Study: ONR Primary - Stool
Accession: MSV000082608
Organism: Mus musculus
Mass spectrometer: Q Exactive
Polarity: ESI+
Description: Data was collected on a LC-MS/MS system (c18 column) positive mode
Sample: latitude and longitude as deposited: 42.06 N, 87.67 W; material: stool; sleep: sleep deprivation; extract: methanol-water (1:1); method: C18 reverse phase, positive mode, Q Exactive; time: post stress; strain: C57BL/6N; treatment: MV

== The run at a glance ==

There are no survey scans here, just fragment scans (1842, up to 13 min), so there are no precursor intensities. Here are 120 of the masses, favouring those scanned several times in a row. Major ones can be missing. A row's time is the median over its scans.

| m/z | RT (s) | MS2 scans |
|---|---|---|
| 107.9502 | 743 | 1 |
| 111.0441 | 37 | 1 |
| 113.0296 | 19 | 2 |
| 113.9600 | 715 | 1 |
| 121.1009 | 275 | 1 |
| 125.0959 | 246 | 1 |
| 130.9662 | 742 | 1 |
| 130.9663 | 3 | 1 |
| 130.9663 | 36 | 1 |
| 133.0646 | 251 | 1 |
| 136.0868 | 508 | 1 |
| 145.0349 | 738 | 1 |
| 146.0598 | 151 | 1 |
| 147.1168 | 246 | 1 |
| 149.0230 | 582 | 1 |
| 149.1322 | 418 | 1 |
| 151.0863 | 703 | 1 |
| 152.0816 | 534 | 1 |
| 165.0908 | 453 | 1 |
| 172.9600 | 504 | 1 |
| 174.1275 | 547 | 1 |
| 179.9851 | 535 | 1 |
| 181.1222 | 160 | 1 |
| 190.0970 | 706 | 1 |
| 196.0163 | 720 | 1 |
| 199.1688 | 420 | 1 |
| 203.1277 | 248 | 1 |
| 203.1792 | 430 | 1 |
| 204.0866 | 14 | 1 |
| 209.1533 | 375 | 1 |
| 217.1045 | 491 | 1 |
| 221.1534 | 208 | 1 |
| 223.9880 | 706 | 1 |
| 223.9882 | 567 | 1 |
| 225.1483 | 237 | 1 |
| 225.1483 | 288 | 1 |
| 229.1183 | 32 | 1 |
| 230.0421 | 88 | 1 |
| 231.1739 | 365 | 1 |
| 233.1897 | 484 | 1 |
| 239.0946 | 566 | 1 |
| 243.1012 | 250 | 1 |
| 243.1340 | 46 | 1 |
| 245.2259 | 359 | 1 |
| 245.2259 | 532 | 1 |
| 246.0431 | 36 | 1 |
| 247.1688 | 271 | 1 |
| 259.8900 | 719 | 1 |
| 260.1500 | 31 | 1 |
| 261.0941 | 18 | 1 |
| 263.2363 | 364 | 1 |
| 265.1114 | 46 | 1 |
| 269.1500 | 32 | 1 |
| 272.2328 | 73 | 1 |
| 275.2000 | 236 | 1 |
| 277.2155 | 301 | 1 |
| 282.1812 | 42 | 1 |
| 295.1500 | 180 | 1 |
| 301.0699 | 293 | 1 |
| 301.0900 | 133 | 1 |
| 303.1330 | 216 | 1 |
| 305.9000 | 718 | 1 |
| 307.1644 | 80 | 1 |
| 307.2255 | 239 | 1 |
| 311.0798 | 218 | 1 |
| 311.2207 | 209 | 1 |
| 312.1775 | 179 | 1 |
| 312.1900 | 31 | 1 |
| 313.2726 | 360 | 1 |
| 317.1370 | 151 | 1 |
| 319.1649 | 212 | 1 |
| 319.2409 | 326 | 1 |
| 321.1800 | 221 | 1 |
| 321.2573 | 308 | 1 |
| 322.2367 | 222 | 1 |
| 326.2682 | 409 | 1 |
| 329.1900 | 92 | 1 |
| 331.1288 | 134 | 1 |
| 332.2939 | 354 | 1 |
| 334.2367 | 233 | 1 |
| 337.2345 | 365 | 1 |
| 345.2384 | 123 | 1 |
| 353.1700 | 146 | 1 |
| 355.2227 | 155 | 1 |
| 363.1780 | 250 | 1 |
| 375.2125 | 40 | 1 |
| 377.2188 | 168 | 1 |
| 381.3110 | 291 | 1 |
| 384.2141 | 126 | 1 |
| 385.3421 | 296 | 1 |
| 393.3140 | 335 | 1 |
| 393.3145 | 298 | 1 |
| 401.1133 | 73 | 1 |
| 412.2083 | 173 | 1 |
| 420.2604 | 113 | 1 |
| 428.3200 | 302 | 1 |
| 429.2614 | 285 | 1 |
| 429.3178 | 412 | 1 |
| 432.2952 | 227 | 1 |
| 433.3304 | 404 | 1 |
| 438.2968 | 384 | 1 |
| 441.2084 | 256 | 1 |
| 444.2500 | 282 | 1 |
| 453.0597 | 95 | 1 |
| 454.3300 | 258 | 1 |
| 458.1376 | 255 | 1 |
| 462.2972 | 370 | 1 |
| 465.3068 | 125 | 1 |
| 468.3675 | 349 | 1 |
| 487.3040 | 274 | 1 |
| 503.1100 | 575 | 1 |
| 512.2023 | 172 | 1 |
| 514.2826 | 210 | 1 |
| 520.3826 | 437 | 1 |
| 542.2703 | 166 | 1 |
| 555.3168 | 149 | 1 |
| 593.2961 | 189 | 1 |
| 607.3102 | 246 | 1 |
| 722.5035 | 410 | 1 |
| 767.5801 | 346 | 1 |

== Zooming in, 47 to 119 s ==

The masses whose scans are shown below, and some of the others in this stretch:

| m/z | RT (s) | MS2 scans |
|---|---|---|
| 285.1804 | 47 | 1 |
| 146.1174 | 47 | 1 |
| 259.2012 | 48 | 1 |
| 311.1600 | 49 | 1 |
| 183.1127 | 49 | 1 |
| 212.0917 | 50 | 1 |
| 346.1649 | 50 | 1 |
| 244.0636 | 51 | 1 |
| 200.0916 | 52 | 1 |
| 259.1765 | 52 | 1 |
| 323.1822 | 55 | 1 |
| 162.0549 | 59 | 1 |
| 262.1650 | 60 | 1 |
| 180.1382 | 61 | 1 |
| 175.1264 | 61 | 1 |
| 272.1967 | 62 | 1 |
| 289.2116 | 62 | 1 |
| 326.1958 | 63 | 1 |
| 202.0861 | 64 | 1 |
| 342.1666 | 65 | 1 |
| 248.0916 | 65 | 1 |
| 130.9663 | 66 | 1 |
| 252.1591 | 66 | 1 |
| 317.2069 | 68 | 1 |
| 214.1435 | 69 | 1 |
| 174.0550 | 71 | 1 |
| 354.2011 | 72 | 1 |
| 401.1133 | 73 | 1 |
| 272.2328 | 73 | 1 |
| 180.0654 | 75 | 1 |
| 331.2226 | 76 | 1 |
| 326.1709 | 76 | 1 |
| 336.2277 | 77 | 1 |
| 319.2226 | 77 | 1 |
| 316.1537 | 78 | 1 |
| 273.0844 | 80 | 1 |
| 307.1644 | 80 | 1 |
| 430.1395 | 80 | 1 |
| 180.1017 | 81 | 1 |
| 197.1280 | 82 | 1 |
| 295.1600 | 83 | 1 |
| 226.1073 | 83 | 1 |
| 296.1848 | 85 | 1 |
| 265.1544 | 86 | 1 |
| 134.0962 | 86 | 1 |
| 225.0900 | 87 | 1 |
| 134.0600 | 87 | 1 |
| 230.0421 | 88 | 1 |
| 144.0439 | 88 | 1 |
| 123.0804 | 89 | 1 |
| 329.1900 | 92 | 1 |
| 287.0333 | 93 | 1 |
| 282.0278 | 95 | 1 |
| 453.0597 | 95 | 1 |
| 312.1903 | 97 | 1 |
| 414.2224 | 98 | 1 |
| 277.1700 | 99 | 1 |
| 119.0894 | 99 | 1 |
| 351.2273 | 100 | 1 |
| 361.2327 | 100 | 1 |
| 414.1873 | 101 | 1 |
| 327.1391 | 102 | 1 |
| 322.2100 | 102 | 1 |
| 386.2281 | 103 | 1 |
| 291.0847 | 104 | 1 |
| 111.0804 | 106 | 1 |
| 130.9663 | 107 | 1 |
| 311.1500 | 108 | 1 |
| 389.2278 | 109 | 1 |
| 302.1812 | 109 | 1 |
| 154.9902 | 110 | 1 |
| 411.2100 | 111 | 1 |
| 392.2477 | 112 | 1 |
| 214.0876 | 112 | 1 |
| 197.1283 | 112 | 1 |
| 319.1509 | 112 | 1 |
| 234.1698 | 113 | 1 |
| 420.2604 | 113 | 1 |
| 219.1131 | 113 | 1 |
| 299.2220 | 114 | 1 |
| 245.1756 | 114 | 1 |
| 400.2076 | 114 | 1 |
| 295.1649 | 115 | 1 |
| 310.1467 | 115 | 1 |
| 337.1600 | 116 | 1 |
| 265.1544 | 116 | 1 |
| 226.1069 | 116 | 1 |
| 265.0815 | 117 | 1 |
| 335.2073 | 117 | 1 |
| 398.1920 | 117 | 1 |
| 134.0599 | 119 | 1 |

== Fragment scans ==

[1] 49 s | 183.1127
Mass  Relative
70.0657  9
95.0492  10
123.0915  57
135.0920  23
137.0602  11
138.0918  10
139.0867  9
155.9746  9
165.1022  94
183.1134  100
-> Composition C9H15N2O2+; not identified further.
Peaks: 183.1134: precursor; 165.1022: C9H13N2O+ (H2O lost); 139.0867: C7H11N2O+ (C2H4O lost); 138.0918: C8H12NO+ (CH3NO lost); 137.0602: C8H9O2+ (CH6N2 lost); 135.0920: C8H11N2+ (CH4O2 lost); 123.0915: C7H11N2+ (C2H4O2 lost); 95.0492: C6H7O+ (C3H8N2O lost); 70.0657: C4H8N+ (C5H7NO2 lost)

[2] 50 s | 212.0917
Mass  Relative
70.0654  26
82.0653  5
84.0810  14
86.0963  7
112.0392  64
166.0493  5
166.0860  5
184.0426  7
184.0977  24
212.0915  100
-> Composition C10H14NO4+; not identified further.
Peaks: 212.0915: precursor; 166.0860: C9H12NO2+ (CH2O2 lost); 166.0493: C8H8NO3+ (C2H6O lost); 112.0392: C5H6NO2+ (C5H8O2 lost); 84.0810: C5H10N+ (C5H4O4 lost); 82.0653: C5H8N+ (C5H6O4 lost); 70.0654: C4H8N+ (C6H6O4 lost)

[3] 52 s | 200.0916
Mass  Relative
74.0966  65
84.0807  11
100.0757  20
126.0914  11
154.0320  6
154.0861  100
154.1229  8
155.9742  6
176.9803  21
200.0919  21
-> Composition C9H14NO4+; not identified further.
Peaks: 200.0919: precursor; 154.0861: C8H12NO2+ (CH2O2 lost); 126.0914: C7H12NO+ (C2H2O3 lost); 100.0757: C5H10NO+ (C4H4O3 lost); 84.0807: C5H10N+ (C4H4O4 lost)
Ranked candidates for C9H13NO4 [M+H]+: 1-(2-oxopropanoyl)piperidine-2-carboxylic acid, CC(=O)C(=O)N1CCCCC1C(=O)O, p=0.24; 1-(2-oxobutanoyl)pyrrolidine-2-carboxylic acid, CCC(=O)C(=O)N1CCCC1C(=O)O, p=0.06; not listed, p=0.70

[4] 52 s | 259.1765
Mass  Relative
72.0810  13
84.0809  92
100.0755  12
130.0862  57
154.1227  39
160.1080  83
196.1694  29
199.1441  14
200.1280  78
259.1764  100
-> C11H23N4O3+; most likely C11H22N4O3 as [M+H]+. No structure assigned. Class: Carboxylic acids and derivatives.
Peaks: 259.1764: precursor; 200.1280: C10H18NO3+ (CH5N3 lost); 199.1441: C10H19N2O2+ (CH4N2O lost); 160.1080: C6H14N3O2+ (C5H9NO lost); 154.1227: C9H16NO+ (C2H7N3O2 lost); 130.0862: C6H12NO2+ (C5H11N3O lost); 100.0755: C5H10NO+ (C6H13N3O2 lost); 84.0809: C5H10N+ (C6H13N3O3 lost); 72.0810: C4H10N+ (C7H13N3O3 lost)
Ranked candidates for C11H22N4O3 [M+H]+: CC(C)C(NC(=O)CCCCNC(=N)N)C(=O)O (in silico), p=0.19; not listed, p=0.81

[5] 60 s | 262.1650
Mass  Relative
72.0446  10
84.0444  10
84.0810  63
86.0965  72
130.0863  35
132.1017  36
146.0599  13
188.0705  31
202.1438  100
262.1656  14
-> Composition C12H24NO5+; not identified further.
Peaks: 262.1656: precursor; 202.1438: C10H20NO3+ (C2H4O2 lost); 146.0599: C9H8NO+; 132.1017: C6H14NO2+ (C6H10O3 lost); 130.0863: C6H12NO2+ (C6H12O3 lost); 86.0965: C5H12N+ (C7H12O5 lost); 84.0810: C5H10N+ (C7H14O5 lost); 84.0444: C4H6NO+ (C8H18O4 lost); 72.0446: C3H6NO+ (C9H18O4 lost)

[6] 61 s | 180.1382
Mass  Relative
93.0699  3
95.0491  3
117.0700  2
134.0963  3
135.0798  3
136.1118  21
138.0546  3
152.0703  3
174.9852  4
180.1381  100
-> Composition C11H18NO+; not identified further.
Peaks: 180.1381: precursor; 136.1118: C9H14N+ (C2H4O lost); 135.0798: C9H11O+ (C2H7N lost); 134.0963: C9H12N+ (C2H6O lost); 117.0700: C9H9+; 95.0491: C6H7O+ (C5H11N lost); 93.0699: C7H9+ (C4H9NO lost)

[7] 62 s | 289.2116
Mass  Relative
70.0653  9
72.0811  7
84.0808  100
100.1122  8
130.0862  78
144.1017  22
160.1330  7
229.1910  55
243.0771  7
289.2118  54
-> C14H29N2O4+; most likely C14H28N2O4 as [M+H]+. No structure assigned. Class: Carboxylic acids and derivatives.
Peaks: 289.2118: precursor; 229.1910: C12H25N2O2+ (C2H4O2 lost); 160.1330: C8H18NO2+ (C6H11NO2 lost); 144.1017: C7H14NO2+ (C7H15NO2 lost); 130.0862: C6H12NO2+ (C8H17NO2 lost); 100.1122: C6H14N+ (C8H15NO4 lost); 84.0808: C5H10N+; 72.0811: C4H10N+; 70.0653: C4H8N+

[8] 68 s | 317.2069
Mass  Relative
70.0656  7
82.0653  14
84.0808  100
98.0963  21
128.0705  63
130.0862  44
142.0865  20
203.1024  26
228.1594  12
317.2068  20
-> C15H29N2O5+; most likely C15H28N2O5 as [M+H]+. No structure assigned. Class: Carboxylic acids and derivatives.
Peaks: 317.2068: precursor; 228.1594: C12H22NO3+ (C3H7NO2 lost); 203.1024: C8H15N2O4+ (C7H14O lost); 142.0865: C7H12NO2+ (C8H17NO3 lost); 130.0862: C6H12NO2+ (C9H17NO3 lost); 128.0705: C6H10NO2+ (C9H19NO3 lost); 98.0963: C6H12N+; 84.0808: C5H10N+; 82.0653: C5H8N+; 70.0656: C4H8N+

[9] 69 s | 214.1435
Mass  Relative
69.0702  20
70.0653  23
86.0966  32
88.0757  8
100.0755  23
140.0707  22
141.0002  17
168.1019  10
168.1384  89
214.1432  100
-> C11H20NO3+; most likely C11H19NO3 as [M+H]+. No structure assigned. Class: Carboxylic acids and derivatives.
Peaks: 214.1432: precursor; 168.1384: C10H18NO+ (CH2O2 lost); 168.1019: C9H14NO2+ (C2H6O lost); 140.0707: C7H10NO2+ (C4H10O lost); 100.0755: C5H10NO+ (C6H10O2 lost); 88.0757: C4H10NO+ (C7H10O2 lost); 86.0966: C5H12N+ (C6H8O3 lost); 70.0653: C4H8N+ (C7H12O3 lost); 69.0702: C5H9+ (C6H11NO3 lost)

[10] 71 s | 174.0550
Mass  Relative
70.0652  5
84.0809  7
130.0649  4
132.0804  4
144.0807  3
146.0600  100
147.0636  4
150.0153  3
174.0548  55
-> Composition C10H8NO2+; not identified further.
Peaks: 174.0548: precursor; 146.0600: C9H8NO+ (CO lost)
Ranked candidates: (2-oxo-2,3-dihydro-1H-indol-3-yl)acetic acid, O=C(O)CC1C(O)=Nc2ccccc21 as [M+H-H2O]+, p=0.26; N-Phenylmaleimide, O=C1C=CC(=O)N1c1ccccc1 as [M+H]+, p=0.04; not listed, p=0.70

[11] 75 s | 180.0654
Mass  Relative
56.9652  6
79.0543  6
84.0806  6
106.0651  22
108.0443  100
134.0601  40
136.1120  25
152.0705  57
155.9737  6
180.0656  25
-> Composition C9H10NO3+; not identified further.
Peaks: 180.0656: precursor; 152.0705: C8H10NO2+ (CO lost); 134.0601: C8H8NO+ (CH2O2 lost); 108.0443: C6H6NO+ (C3H4O2 lost); 106.0651: C7H8N+ (C2H2O3 lost); 79.0543: C6H7+ (C3H3NO3 lost)
Ranked candidates: 2-[2-formyl-5-(hydroxymethyl)pyrrol-1-yl]propanoic acid, CC(C(=O)O)n1c(C=O)ccc1CO as [M+H-H2O]+ (in silico), p=0.17; CC1C(=O)OCc2ccc(C=O)n21 as [M+H]+, p=0.04; not listed, p=0.79

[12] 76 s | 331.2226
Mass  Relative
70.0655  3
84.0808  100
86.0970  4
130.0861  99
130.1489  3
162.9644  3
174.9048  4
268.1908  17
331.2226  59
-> C16H31N2O5+; most likely C16H30N2O5 as [M+H]+. No structure assigned.
Peaks: 331.2226: precursor; 268.1908: C15H26NO3+ (CH5NO2 lost); 130.0861: C6H12NO2+; 86.0970: C5H12N+; 84.0808: C5H10N+
Ranked candidates for C16H30N2O5 [M+H]+: NC(CCCCNC(=O)CCCCCCCCC(=O)O)C(=O)O (in silico), p=0.12; NCCCCC(NC(=O)CCCCCCCCC(=O)O)C(=O)O (in silico), p=0.07; not listed, p=0.81

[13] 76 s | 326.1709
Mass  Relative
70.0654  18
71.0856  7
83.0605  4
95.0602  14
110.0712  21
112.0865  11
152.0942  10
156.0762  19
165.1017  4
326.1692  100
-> C15H24N3O5+; most likely C15H23N3O5 as [M+H]+. No structure assigned.
Peaks: 326.1692: precursor; 165.1017: C9H13N2O+ (C6H11NO4 lost); 156.0762: C6H10N3O2+ (C9H14O3 lost); 152.0942: C8H12N2O+•; 112.0865: C5H10N3+; 110.0712: C5H8N3+; 95.0602: C5H7N2+; 83.0605: C4H7N2+; 71.0856: C5H11+; 70.0654: C4H8N+
Ranked candidates for C15H23N3O5 [M+H]+: O=C(O)CCCCCCCC(=O)NC(Cc1cnc[nH]1)C(=O)O (in silico), p=0.18; not listed, p=0.82

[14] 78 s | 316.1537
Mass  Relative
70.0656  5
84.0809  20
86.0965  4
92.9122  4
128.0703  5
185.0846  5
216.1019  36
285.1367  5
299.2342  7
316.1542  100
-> Composition C18H22NO4+; not identified further.
Peaks: 316.1542: precursor; 285.1367: C17H19NO3+•; 216.1019: C13H14NO2+ (C5H8O2 lost); 128.0703: C6H10NO2+ (C12H12O2 lost); 86.0965: C5H12N+; 84.0809: C5H10N+; 70.0656: C4H8N+

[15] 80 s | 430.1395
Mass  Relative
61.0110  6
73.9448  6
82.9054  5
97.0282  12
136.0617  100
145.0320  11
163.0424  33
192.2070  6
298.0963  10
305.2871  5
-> C16H24N5O7S+; most likely C16H23N5O7S as [M+H]+. No structure assigned. Class: 5'-deoxyribonucleosides.
Peaks: 298.0963: C11H16N5O3S+ (C5H8O4 lost); 163.0424: C6H11O3S+; 145.0320: C6H9O2S+; 136.0617: C5H6N5+; 97.0282: C5H5O2+; 61.0110: C2H5S+
Ranked candidates for C16H23N5O7S [M+H]+: CSCC1OC(n2cnc3c(NC4OC(CO)C(O)C4O)ncnc32)C(O)C1O (in silico), p=0.20; not listed, p=0.80

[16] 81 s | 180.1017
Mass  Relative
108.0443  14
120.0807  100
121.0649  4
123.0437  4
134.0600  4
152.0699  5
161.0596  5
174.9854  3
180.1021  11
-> C10H14NO2+; most likely C10H13NO2 as [M+H]+. No structure assigned.
Peaks: 180.1021: precursor; 152.0699: C8H10NO2+ (C2H4 lost); 134.0600: C8H8NO+ (C2H6O lost); 121.0649: C8H9O+ (C2H5NO lost); 120.0807: C8H10N+ (C2H4O2 lost); 108.0443: C6H6NO+ (C4H8O lost)

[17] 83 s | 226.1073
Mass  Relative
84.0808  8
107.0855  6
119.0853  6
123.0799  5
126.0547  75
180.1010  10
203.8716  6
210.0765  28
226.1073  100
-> Composition C11H16NO4+; not identified further.
Peaks: 226.1073: precursor; 210.0765: C10H12NO4+ (CH4 lost); 180.1010: C10H14NO2+ (CH2O2 lost); 126.0547: C6H8NO2+ (C5H8O2 lost); 123.0799: C8H11O+ (C3H5NO3 lost); 119.0853: C9H11+ (C2H5NO4 lost); 107.0855: C8H11+ (C3H5NO4 lost); 84.0808: C5H10N+ (C6H6O4 lost)
Ranked candidates for C11H15NO4 [M+H]+: Cc1cc(O)cc(=O)n1C(C(=O)O)C(C)C (in silico), p=0.07; 1-O-tert-butyl 2-O-methyl pyrrole-1,2-dicarboxylate, COC(=O)c1cccn1C(=O)OC(C)(C)C, p=0.06; CC(C)(C)OC(=O)N1C(=O)C2CC1C1OC21, p=0.05; not listed, p=0.82

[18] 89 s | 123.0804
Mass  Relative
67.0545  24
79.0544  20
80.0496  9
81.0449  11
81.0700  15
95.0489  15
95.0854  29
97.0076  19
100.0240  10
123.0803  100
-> C8H11O+; most likely C8H10O as [M+H]+. No structure assigned.
Peaks: 123.0803: precursor; 95.0854: C7H11+ (CO lost); 95.0489: C6H7O+ (C2H4 lost); 81.0700: C6H9+ (C2H2O lost); 79.0544: C6H7+ (C2H4O lost); 67.0545: C5H7+ (C3H4O lost)
Ranked candidates for C8H10O [M+H]+: 4-Ethylphenol, CCc1ccc(O)cc1, p=0.06; 2-Phenylethanol, OCCc1ccccc1, p=0.03; 2-Ethylphenol, CCc1ccccc1O, p=0.03; not listed, p=0.88

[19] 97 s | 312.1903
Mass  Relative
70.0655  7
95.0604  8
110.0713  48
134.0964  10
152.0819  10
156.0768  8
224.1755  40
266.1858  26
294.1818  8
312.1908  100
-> C15H26N3O4+; most likely C15H25N3O4 as [M+H]+. No structure assigned. Class: Carboxylic acids and derivatives.
Peaks: 312.1908: precursor; 294.1818: C15H24N3O3+ (H2O lost); 266.1858: C14H24N3O2+ (CH2O2 lost); 224.1755: C12H22N3O+ (C3H4O3 lost); 156.0768: C6H10N3O2+ (C9H16O2 lost); 152.0819: C7H10N3O+ (C8H16O3 lost); 134.0964: C9H12N+ (C6H14N2O4 lost); 110.0713: C5H8N3+; 95.0604: C5H7N2+; 70.0655: C4H8N+

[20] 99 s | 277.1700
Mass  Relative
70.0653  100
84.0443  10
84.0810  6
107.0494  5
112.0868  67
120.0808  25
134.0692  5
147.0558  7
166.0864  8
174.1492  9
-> Fragments with one fitting formula: 174.1492 C9H20NO2+, 120.0808 C8H10N+, 112.0868 C5H10N3+, 84.0810 C5H10N+, 84.0443 C4H6NO+, 70.0653 C4H8N+.

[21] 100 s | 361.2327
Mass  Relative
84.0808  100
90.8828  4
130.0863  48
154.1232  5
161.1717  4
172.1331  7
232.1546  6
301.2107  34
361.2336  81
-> C17H33N2O6+; most likely C17H32N2O6 as [M+H]+. No structure assigned. Class: Carboxylic acids and derivatives.
Peaks: 361.2336: precursor; 301.2107: C15H29N2O4+ (C2H4O2 lost); 232.1546: C11H22NO4+ (C6H11NO2 lost); 172.1331: C9H18NO2+ (C8H15NO4 lost); 154.1232: C9H16NO+; 130.0863: C6H12NO2+; 84.0808: C5H10N+

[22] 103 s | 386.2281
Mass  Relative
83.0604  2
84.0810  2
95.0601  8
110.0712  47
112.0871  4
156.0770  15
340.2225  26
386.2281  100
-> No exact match. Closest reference: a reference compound, CCCCCC(C)NC(Cc1cnc[nH]1)C(=O)O ([M+H]+ 254.1863), shifted by +132.0423 (+C5H8O4). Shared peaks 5, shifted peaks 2. Ion C18H32N3O6+, neutral C18H31N3O6.
Peaks: 386.2281: precursor; 340.2225: C17H30N3O4+ (CH2O2 lost); 156.0770: C6H10N3O2+; 112.0871: C5H10N3+; 110.0712: C5H8N3+; 95.0601: C5H7N2+; 83.0604: C4H7N2+

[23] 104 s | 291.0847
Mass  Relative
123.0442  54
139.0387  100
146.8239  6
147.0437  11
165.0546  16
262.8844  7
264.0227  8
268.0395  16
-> [M+H]+ of C15H14O6; best candidate, uncertain: epicatechin, Oc1cc(O)c2c(c1)OC(c1ccc(O)c(O)c1)C(O)C2. Class: Flavonoids.
Peaks: 165.0546: C9H9O3+ (C6H6O3 lost); 147.0437: C9H7O2+ (C6H8O4 lost); 139.0387: C7H7O3+ (C8H8O3 lost); 123.0442: C7H7O2+ (C8H8O4 lost)
Ranked candidates for C15H14O6 [M+H]+: epicatechin, Oc1cc(O)c2c(c1)OC(c1ccc(O)c(O)c1)C(O)C2, p=0.65; not listed, p=0.35

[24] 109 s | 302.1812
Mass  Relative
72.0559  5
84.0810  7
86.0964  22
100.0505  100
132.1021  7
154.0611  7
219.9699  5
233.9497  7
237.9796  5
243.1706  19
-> Best ion formula, uncertain: C12H24N5O4+.
Peaks: 154.0611: C6H8N3O2+ (C6H16N2O2 lost); 132.1021: C6H14NO2+ (C6H10N4O2 lost); 100.0505: C3H6N3O+; 86.0964: C5H12N+; 84.0810: C5H10N+

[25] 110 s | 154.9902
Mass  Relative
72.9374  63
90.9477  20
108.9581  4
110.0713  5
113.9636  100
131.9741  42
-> Reads as inorganic or metal-containing ion.

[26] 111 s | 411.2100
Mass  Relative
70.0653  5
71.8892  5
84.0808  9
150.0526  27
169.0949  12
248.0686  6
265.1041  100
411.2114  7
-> C18H32N2NaO7+; most likely C18H32N2O7 as [M+Na]+. No structure assigned. This ion alone may not settle the call.
Peaks: 411.2114: precursor; 265.1041: C12H18NaO5+ (C6H14N2O2 lost); 169.0949: C6H14N2NaO2+; 150.0526: C6H9NNaO2+; 84.0808: C5H10N+; 70.0653: C4H8N+

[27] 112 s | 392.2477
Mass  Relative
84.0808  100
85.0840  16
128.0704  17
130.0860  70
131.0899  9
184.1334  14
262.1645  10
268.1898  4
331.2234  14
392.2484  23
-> Fragments with one fitting formula: 130.0860 C6H12NO2+, 128.0704 C6H10NO2+, 84.0808 C5H10N+.

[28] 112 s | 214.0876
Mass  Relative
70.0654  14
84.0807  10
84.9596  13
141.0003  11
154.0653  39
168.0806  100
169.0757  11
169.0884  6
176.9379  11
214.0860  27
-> Fragments with one fitting formula: 84.0807 C5H10N+.

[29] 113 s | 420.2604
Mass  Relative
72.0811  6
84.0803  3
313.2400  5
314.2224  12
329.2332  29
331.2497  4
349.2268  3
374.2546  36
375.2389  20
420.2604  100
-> Losses from the precursor: CH3NO to 375.2389, CH2O2 to 374.2546. Fragments with one fitting formula: 84.0803 C5H10N+, 72.0811 C4H10N+.

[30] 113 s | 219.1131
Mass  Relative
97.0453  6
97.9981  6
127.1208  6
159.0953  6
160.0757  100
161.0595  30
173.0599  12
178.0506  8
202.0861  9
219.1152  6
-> C12H15N2O2+; most likely C12H14N2O2 as [M+H]+. No structure assigned.
Peaks: 202.0861: C12H12NO2+ (NH3 lost); 173.0599: C11H9O2+ (CH6N2 lost); 161.0595: C10H9O2+ (C2H6N2 lost); 160.0757: C10H10NO+ (C2H5NO lost)
Ranked candidates for C12H14N2O2 [M+H]+: 2-(1H-indol-3-ylmethylamino)propanoic acid, CC(NCc1c[nH]c2ccccc12)C(=O)O, p=0.45; N-Acetylserotonin, CC(=O)NCCc1c[nH]c2ccc(O)cc12, p=0.11; not listed, p=0.44

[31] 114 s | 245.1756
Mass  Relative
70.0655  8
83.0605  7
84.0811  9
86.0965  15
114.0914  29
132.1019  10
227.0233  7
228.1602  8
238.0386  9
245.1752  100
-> Best ion formula, uncertain: C14H21N4+. A better scan would help confirm this.

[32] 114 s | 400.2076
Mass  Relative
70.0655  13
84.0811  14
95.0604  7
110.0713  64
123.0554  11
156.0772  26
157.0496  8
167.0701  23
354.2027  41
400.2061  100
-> Best ion formula, uncertain: C18H30N3O7+. This ion alone may not settle the call.
Peaks: 400.2061: precursor; 354.2027: C17H28N3O5+ (CH2O2 lost); 167.0701: C9H11O3+; 157.0496: C7H9O4+; 156.0772: C6H10N3O2+; 123.0554: C6H7N2O+; 110.0713: C5H8N3+; 95.0604: C5H7N2+; 84.0811: C5H10N+; 70.0655: C4H8N+

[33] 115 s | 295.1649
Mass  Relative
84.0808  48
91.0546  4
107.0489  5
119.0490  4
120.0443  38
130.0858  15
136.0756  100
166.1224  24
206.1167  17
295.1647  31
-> C15H23N2O4+; most likely C15H22N2O4 as [M+H]+. No structure assigned.
Peaks: 295.1647: precursor; 206.1167: C12H16NO2+ (C3H7NO2 lost); 166.1224: C10H16NO+ (C5H7NO3 lost); 136.0756: C8H10NO+ (C7H13NO3 lost); 130.0858: C6H12NO2+ (C9H11NO2 lost); 120.0443: C7H6NO+ (C8H17NO3 lost); 119.0490: C8H7O+ (C7H16N2O3 lost); 107.0489: C7H7O+ (C8H16N2O3 lost); 84.0808: C5H10N+
Ranked candidates for C15H22N2O4 [M+H]+: 2-(6-aminohexanoylamino)-3-(4-hydroxyphenyl)propanoic acid, NCCCCCC(=O)NC(Cc1ccc(O)cc1)C(=O)O, p=0.12; not listed, p=0.88

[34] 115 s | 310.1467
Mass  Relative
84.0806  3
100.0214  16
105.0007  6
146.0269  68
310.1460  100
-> Best ion formula, uncertain: C16H24NO3S+. A better scan would help confirm this.
Peaks: 310.1460: precursor; 146.0269: C5H8NO2S+ (C11H16O lost); 105.0007: C3H5O2S+; 100.0214: C4H6NS+
Ranked candidates for C16H23NO3S [M+H]+: CCC(C)(C)c1ccc(OCC2NC(C(=O)O)CS2)cc1, p=0.25; Cc1ccc(C(C)(C)C)c(OCC2NC(C(=O)O)CS2)c1, p=0.04; not listed, p=0.71

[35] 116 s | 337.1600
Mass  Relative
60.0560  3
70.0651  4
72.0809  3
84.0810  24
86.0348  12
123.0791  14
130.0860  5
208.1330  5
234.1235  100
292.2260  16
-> Fragments with one fitting formula: 130.0860 C6H12NO2+, 84.0810 C5H10N+.

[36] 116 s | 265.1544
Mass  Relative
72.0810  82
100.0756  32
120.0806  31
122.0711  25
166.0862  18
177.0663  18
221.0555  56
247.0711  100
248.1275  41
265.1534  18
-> C14H21N2O3+; most likely C14H20N2O3 as [M+H]+. No structure assigned. Class: Carboxylic acids and derivatives.
Peaks: 265.1534: precursor; 248.1275: C14H18NO3+ (NH3 lost); 177.0663: C9H9N2O2+ (C5H12O lost); 166.0862: C9H12NO2+ (C5H9NO lost); 120.0806: C8H10N+ (C6H11NO3 lost); 100.0756: C5H10NO+ (C9H11NO2 lost); 72.0810: C4H10N+ (C10H11NO3 lost)
Ranked candidates for C14H20N2O3 [M+H]+: Valylphenylalanine, CC(C)C(N)C(=O)NC(Cc1ccccc1)C(=O)O, p=0.14; not listed, p=0.86

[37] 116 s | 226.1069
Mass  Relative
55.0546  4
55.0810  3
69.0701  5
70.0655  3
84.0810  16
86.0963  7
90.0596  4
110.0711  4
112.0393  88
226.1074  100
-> Best ion formula, uncertain: C11H16NO4+.
Peaks: 226.1074: precursor; 112.0393: C5H6NO2+ (C6H10O2 lost); 86.0963: C5H12N+ (C6H4O4 lost); 84.0810: C5H10N+ (C6H6O4 lost); 69.0701: C5H9+ (C6H7NO4 lost); 55.0546: C4H7+ (C7H9NO4 lost)

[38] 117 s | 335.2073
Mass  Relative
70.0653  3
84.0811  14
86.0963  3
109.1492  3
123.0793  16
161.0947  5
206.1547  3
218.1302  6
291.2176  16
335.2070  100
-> C17H27N4O3+; most likely C17H26N4O3 as [M+H]+. No structure assigned. A better scan would help confirm this.
Peaks: 335.2070: precursor; 291.2176: C16H27N4O+ (CO2 lost); 218.1302: C14H18O2+•; 206.1547: C13H20NO+ (C4H7N3O2 lost); 161.0947: C9H11N3+•; 123.0793: C6H9N3+•; 86.0963: C5H12N+; 84.0811: C5H10N+; 70.0653: C4H8N+

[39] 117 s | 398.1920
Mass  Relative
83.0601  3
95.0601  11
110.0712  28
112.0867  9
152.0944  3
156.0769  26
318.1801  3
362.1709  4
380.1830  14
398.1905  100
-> C18H28N3O7+; most likely C18H27N3O7 as [M+H]+. No structure assigned. A better scan would help confirm this.
Peaks: 398.1905: precursor; 380.1830: C18H26N3O6+ (H2O lost); 362.1709: C18H24N3O5+ (2 H2O lost); 318.1801: C17H24N3O3+ (CH4O4 lost); 156.0769: C6H10N3O2+; 152.0944: C8H12N2O+•; 112.0867: C5H10N3+; 110.0712: C5H8N3+; 95.0601: C5H7N2+; 83.0601: C4H7N2+

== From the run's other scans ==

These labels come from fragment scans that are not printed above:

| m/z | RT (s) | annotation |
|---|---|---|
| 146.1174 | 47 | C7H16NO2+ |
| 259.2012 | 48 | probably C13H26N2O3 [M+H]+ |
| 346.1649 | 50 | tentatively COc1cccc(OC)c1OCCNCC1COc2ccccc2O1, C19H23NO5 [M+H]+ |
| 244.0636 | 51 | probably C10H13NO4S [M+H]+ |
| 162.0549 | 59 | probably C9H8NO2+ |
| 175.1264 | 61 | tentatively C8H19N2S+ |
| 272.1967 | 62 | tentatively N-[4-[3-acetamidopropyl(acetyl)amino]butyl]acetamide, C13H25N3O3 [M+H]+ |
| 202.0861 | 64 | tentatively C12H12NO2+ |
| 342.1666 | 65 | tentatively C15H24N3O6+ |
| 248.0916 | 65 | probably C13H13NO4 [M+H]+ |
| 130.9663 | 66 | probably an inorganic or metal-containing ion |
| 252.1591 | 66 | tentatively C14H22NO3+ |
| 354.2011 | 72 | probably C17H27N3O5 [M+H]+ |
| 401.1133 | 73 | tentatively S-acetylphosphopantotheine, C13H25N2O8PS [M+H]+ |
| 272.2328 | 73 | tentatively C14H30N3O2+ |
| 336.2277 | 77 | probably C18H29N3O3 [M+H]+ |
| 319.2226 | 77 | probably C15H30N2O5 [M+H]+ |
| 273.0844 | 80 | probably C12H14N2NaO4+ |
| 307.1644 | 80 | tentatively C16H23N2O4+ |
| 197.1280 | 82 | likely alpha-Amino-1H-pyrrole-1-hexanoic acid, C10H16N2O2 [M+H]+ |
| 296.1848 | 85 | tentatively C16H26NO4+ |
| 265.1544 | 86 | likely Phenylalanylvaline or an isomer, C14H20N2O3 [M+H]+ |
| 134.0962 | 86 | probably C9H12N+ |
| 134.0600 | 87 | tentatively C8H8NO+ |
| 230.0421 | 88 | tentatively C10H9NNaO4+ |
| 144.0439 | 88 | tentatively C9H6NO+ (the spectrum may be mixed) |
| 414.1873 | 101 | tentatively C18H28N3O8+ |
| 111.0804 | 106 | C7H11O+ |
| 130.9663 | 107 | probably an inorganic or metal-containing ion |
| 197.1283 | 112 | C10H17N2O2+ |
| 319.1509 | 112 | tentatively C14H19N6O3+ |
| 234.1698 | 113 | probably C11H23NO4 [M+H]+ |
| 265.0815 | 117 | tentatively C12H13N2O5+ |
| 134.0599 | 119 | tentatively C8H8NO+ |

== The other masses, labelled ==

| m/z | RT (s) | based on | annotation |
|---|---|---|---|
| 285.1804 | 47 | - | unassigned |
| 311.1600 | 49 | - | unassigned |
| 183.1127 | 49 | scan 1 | C9H15N2O2+ |
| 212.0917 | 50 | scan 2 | C10H14NO4+ |
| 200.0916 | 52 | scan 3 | C9H14NO4+ |
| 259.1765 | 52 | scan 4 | probably C11H22N4O3 [M+H]+ |
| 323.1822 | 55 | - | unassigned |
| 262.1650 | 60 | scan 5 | C12H24NO5+ |
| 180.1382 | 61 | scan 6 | C11H18NO+ |
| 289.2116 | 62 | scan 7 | probably C14H28N2O4 [M+H]+ |
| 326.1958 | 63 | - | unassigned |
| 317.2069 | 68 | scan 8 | probably C15H28N2O5 [M+H]+ |
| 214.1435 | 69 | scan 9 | probably C11H19NO3 [M+H]+ |
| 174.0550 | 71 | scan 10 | C10H8NO2+ |
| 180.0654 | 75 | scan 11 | C9H10NO3+ |
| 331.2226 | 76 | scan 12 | probably C16H30N2O5 [M+H]+ |
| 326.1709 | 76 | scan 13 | probably C15H23N3O5 [M+H]+ |
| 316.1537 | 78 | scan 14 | C18H22NO4+ |
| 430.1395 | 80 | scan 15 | probably C16H23N5O7S [M+H]+ |
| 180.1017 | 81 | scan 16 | probably C10H13NO2 [M+H]+ |
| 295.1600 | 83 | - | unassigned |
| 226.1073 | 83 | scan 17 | C11H16NO4+ |
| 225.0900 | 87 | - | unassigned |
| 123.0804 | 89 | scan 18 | probably C8H10O [M+H]+ |
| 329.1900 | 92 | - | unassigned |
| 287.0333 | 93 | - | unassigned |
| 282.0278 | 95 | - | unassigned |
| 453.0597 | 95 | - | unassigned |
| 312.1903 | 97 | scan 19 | probably C15H25N3O4 [M+H]+ |
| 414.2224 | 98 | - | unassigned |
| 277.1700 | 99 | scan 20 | unassigned |
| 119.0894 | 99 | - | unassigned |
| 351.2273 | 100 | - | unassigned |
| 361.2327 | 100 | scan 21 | probably C17H32N2O6 [M+H]+ |
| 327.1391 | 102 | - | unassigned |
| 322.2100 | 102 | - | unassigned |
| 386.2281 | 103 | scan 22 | probably C18H31N3O6 [M+H]+ |
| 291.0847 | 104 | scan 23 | tentatively epicatechin, C15H14O6 [M+H]+ |
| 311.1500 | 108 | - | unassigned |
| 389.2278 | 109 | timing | probably [M+H]+ of the molecule that gives 411.2100 (C18H32N2O7) |
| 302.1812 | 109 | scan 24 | tentatively C12H24N5O4+ |
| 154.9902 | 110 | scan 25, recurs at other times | probably an inorganic or metal-containing ion (perhaps background, or a peak's tail) |
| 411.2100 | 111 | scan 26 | probably C18H32N2O7 [M+Na]+ |
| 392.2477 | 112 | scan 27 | unassigned |
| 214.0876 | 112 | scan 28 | unassigned |
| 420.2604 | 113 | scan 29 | unassigned |
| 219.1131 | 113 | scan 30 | probably C12H14N2O2 [M+H]+ |
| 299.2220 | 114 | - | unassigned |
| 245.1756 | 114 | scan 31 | tentatively C14H21N4+ |
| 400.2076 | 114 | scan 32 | tentatively C18H30N3O7+ |
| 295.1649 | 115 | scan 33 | probably C15H22N2O4 [M+H]+ |
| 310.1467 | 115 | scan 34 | tentatively C16H24NO3S+ |
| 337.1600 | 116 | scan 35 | unassigned |
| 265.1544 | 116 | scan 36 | probably C14H20N2O3 [M+H]+ |
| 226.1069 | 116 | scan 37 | tentatively C11H16NO4+ |
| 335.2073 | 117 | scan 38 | probably C17H26N4O3 [M+H]+ |
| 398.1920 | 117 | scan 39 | probably C18H27N3O7 [M+H]+ |

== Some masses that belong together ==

- At 111 s, 2 masses probably come from one molecule, C18H32N2O7: 411.2100 [M+Na]+ and 389.2278 [M+H]+.